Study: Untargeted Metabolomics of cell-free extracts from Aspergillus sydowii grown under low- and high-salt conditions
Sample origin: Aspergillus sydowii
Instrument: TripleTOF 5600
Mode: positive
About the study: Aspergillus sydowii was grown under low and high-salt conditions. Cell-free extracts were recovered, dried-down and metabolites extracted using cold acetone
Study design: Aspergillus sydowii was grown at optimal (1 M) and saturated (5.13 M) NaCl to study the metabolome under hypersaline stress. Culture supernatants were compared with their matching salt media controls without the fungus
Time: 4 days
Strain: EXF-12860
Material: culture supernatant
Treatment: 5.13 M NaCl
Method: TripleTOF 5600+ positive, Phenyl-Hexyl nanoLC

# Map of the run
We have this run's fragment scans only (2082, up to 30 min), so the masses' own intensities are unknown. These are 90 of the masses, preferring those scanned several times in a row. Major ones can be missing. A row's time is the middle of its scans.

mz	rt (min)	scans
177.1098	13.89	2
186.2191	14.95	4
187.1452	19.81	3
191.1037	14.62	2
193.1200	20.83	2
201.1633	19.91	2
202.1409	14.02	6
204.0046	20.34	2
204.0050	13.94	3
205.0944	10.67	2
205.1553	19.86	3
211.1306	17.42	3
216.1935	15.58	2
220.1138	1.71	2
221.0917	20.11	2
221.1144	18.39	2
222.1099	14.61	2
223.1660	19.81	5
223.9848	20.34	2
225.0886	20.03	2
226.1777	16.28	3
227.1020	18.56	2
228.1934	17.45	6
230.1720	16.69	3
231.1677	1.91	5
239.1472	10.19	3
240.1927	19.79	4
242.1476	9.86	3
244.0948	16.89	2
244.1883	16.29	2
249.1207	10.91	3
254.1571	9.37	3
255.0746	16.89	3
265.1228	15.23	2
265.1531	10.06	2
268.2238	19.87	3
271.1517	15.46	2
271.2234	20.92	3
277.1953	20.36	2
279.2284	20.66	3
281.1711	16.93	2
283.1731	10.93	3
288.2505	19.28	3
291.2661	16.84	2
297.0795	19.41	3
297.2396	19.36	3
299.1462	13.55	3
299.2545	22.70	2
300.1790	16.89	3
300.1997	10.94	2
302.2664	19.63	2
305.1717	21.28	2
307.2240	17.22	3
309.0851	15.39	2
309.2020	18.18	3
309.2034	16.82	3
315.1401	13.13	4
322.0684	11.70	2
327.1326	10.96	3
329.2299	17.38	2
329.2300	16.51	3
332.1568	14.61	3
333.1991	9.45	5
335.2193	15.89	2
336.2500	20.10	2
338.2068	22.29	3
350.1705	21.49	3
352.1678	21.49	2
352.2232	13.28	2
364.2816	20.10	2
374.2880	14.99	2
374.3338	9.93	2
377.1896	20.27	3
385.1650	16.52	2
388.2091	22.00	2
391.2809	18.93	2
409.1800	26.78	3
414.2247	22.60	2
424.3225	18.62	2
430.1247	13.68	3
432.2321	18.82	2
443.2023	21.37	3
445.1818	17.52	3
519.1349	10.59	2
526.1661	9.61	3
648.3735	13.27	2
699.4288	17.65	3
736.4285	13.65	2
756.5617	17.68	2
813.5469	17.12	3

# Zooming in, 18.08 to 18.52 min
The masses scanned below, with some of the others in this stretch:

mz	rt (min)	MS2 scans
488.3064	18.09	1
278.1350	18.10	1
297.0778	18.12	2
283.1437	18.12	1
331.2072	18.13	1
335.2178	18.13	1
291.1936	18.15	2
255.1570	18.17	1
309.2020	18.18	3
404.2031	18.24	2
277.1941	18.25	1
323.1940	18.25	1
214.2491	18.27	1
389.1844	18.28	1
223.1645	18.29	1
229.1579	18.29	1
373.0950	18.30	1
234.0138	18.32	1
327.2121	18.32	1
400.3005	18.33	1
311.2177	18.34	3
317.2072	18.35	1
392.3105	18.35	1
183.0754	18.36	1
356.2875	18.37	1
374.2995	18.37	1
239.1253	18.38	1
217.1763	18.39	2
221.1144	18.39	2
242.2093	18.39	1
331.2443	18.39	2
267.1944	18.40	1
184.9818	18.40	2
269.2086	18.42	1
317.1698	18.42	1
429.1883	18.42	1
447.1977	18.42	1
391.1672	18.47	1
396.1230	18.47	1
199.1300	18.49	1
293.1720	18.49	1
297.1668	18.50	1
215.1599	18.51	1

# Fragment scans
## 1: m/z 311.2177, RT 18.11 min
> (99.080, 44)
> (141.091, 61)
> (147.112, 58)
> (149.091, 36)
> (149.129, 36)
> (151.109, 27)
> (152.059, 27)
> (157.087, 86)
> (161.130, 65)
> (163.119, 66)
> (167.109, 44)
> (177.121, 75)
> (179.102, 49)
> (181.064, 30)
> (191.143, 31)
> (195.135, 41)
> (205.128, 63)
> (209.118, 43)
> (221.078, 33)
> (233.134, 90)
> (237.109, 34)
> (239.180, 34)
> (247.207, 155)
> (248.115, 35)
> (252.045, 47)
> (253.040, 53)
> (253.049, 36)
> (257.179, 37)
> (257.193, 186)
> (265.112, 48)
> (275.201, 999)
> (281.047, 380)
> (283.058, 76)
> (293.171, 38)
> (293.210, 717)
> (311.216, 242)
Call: Mass differences fit H2O to 293.210. Assigned product ions: 293.210 C18H29O3+, 275.201 C18H27O2+, 141.091 C8H13O2+, 99.080 C6H11O+. Ion C18H31O4+, likely [M+H]+ of C18H30O4; structure open.

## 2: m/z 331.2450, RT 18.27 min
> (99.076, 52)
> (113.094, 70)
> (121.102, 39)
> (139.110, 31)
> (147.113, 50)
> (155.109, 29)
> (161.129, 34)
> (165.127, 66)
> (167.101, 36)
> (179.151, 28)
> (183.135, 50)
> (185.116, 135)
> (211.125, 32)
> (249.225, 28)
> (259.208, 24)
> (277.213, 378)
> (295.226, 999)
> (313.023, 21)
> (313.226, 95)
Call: Mass differences fit 2 H2O to 295.226. Ion C18H35O5+, likely [M+H]+ of C18H34O5; structure open. A better scan would help confirm this.

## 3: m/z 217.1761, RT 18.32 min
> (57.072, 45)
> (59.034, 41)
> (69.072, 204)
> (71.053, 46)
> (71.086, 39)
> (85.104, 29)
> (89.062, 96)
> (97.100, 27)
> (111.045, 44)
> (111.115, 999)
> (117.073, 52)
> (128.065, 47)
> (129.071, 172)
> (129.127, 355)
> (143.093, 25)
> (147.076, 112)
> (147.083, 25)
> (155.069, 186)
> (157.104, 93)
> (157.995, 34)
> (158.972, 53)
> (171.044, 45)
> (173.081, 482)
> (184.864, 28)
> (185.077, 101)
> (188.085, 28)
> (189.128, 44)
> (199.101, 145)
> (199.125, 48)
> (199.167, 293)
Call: Mass differences fit H2O to 199.167.

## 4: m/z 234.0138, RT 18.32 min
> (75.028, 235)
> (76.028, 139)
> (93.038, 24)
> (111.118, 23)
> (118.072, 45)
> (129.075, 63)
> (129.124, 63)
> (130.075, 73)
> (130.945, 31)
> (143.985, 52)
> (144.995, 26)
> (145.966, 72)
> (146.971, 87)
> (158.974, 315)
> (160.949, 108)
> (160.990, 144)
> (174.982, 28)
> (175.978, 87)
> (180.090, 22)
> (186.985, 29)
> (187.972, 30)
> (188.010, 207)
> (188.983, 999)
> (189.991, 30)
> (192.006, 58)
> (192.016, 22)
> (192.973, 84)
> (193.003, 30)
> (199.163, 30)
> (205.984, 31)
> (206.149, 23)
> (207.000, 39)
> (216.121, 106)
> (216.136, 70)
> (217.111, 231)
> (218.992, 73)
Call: Likely inorganic or metal-containing ion.

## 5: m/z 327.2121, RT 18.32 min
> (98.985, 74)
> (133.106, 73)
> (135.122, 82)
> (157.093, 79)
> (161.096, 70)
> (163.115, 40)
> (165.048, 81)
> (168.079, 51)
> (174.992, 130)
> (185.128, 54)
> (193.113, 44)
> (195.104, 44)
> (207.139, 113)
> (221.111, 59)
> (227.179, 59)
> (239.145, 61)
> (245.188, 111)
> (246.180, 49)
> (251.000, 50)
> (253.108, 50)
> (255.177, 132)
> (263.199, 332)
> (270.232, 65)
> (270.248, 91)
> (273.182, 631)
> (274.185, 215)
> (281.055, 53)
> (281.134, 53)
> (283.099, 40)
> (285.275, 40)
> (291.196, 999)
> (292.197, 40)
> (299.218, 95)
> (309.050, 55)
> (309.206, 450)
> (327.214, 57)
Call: Mass differences fit 3 H2O to 273.182, CH2O2 + H2O to 263.199. Best ion formula, uncertain: C18H31O5+. A better scan would help confirm this.

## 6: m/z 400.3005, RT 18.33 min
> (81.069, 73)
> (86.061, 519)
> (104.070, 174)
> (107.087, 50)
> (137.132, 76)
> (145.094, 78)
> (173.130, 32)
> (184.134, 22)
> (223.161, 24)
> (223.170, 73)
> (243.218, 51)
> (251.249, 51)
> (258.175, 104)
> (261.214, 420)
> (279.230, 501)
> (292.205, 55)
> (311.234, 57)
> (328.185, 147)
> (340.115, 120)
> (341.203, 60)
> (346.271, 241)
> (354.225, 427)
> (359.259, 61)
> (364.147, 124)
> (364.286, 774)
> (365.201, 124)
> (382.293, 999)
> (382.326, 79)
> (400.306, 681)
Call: Mass differences fit H2O to 382.293, 3 H2O to 346.271. Fragments with one fitting formula: 137.132 C10H17+, 104.070 C4H10NO2+, 81.069 C6H9+.

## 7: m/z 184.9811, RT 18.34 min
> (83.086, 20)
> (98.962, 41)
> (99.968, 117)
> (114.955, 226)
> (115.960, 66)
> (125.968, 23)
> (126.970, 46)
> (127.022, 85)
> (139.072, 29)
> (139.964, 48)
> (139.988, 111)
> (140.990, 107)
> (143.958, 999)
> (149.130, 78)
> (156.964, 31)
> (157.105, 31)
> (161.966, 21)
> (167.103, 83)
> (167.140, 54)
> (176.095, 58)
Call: Likely inorganic or metal-containing ion.

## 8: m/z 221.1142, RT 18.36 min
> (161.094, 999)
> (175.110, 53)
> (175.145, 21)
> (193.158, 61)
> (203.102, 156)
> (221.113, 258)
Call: Mass differences fit C2H4O2 to 161.094. Composition C13H17O3+; not identified further. A better scan would help confirm this. Some main peaks are unassigned, so the spectrum may be mixed.

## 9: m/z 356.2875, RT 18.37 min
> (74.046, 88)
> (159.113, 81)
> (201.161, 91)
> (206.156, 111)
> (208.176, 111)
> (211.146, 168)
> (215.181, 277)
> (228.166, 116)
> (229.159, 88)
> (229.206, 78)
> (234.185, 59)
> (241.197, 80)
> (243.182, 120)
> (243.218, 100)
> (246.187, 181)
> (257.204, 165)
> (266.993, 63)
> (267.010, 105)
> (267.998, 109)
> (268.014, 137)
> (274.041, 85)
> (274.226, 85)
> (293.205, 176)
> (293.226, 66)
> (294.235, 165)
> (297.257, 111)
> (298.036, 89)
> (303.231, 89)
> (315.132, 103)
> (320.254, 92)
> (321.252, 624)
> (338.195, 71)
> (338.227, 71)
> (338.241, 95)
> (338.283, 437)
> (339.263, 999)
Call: Mass differences fit NH3 to 339.263, H2O + NH3 to 321.252.

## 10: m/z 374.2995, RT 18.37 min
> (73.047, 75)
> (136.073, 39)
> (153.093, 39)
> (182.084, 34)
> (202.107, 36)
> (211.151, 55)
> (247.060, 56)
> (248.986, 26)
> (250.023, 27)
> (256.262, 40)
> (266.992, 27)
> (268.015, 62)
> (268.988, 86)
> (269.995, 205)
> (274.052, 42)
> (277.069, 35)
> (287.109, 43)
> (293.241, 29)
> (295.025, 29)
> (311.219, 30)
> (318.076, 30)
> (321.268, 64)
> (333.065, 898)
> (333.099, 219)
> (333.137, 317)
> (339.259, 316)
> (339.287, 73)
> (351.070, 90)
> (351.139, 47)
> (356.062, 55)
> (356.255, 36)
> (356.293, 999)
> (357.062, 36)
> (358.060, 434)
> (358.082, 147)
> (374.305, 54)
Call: Mass differences fit H2O to 356.293. Best ion formula, uncertain: C24H40NO2+. A better scan would help confirm this. Some main peaks are unassigned, so the spectrum may be mixed.

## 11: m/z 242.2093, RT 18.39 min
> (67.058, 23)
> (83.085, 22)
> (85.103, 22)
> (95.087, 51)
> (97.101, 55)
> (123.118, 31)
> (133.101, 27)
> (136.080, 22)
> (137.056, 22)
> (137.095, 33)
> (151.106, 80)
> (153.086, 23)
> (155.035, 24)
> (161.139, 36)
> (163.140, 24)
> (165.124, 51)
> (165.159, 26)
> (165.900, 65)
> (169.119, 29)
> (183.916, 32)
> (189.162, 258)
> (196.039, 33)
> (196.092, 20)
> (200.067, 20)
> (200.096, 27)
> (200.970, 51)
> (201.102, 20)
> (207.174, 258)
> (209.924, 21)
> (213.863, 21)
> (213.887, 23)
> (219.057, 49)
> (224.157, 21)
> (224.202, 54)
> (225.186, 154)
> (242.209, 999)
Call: Mass differences fit H2O + NH3 to 207.174. Fragments with one fitting formula: 83.085 C6H11+.

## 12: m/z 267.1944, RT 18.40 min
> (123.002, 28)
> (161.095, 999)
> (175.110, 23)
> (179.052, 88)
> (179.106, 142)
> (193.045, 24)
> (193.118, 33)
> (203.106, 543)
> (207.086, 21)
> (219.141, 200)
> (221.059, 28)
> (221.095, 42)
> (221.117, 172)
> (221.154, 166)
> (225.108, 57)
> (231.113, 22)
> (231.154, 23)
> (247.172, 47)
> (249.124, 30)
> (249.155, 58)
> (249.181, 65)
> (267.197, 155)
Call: Mass differences fit C2H6O to 221.154. Best ion formula, uncertain: C16H27O3+. The call may need more than this one scan. Some main peaks are unassigned, so the spectrum may be mixed.

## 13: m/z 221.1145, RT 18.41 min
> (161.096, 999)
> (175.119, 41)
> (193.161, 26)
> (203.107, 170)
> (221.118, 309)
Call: Peaks explained: 203.107 C13H15O2+, 161.096 C11H13O+. Composition C13H17O3+; not identified further.

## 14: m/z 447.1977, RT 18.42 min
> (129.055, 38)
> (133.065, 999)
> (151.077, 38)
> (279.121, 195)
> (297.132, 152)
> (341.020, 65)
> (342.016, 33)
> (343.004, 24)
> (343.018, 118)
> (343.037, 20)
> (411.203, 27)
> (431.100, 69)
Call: Fragments: 297.132 C15H21O6+, 279.121 C15H19O5+, 133.065 C9H9O+. Composition C24H31O8+; not identified further.

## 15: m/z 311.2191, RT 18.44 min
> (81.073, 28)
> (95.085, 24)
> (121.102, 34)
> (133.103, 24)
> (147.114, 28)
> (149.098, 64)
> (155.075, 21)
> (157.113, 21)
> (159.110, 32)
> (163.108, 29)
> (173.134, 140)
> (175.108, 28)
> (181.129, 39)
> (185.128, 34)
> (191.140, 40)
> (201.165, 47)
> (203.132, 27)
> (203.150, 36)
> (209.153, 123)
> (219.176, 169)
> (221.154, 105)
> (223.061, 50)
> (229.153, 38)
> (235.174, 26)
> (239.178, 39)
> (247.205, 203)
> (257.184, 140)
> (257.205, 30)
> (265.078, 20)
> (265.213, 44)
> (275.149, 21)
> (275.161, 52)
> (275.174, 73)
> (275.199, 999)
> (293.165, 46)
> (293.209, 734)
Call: Peaks explained: 293.209 C18H29O3+, 275.199 C18H27O2+, 247.205 C17H27O+, 209.153 C13H21O2+. Ion C18H31O4+, likely [M+H]+ of C18H30O4; structure open.

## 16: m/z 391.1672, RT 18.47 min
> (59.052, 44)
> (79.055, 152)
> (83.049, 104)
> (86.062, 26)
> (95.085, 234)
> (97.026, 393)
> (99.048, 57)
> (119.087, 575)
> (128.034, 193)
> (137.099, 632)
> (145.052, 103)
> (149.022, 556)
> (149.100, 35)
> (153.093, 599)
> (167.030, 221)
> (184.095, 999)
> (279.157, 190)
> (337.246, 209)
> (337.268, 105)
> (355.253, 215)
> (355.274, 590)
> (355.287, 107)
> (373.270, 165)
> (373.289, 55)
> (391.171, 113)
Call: Fragments with one fitting formula: 128.034 C5H6NO3+, 79.055 C6H7+.

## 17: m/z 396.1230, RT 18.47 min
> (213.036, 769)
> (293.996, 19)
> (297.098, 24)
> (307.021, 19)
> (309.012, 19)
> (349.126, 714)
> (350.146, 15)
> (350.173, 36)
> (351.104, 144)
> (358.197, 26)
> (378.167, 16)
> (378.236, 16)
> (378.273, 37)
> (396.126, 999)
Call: Mass differences fit CH3NO to 351.104. Tentative formulas, best first: C22H22NO4S+ 0.50; C16H23NNaO9+ 0.16.

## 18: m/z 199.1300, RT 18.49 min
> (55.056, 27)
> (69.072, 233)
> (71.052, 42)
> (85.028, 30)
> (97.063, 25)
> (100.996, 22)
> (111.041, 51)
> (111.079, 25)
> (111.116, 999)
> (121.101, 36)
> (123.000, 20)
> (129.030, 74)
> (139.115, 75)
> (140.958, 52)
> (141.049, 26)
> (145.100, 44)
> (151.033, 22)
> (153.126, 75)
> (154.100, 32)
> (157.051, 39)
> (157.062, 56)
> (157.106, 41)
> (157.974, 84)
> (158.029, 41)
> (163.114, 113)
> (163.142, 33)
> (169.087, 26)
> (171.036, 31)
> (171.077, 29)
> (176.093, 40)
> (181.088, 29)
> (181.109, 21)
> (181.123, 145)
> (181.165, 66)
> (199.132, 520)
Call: Tentative formulas, best first: C11H19O3+ 0.65. If C11H19O3+: assigned product ions: 181.123 C11H17O2+, 145.100 C11H13+, 111.116 C8H15+.

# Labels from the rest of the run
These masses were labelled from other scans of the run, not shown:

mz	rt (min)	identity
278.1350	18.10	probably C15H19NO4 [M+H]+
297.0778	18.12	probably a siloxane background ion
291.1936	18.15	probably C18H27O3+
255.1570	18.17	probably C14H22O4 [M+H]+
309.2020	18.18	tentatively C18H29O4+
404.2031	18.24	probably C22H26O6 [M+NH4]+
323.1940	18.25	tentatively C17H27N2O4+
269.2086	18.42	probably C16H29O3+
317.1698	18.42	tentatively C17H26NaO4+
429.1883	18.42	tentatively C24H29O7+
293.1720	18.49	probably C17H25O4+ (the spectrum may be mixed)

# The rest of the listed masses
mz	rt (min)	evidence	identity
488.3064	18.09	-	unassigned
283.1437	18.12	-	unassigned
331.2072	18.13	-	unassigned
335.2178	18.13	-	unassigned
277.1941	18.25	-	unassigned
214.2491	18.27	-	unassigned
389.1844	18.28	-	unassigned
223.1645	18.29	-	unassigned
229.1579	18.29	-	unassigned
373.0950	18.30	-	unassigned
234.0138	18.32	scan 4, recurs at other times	probably an inorganic or metal-containing ion (perhaps background, or a peak's tail)
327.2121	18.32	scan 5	tentatively C18H31O5+
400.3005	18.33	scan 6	unassigned
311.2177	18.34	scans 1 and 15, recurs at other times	probably C18H30O4 [M+H]+ (perhaps background, or a peak's tail)
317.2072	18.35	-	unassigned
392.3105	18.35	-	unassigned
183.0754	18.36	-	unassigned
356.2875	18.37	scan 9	unassigned
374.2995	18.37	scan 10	tentatively C24H40NO2+ (the spectrum may be mixed)
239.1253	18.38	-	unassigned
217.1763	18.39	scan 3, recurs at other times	unassigned (perhaps background, or a peak's tail)
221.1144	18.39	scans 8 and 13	probably C13H17O3+ (the spectrum may be mixed)
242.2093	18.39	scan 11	unassigned
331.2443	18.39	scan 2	probably C18H34O5 [M+H]+
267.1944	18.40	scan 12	tentatively C16H27O3+ (the spectrum may be mixed)
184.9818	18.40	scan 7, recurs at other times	probably an inorganic or metal-containing ion (perhaps background, or a peak's tail)
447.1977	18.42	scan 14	C24H31O8+
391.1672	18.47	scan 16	unassigned
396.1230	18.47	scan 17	unassigned
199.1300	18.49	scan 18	unassigned
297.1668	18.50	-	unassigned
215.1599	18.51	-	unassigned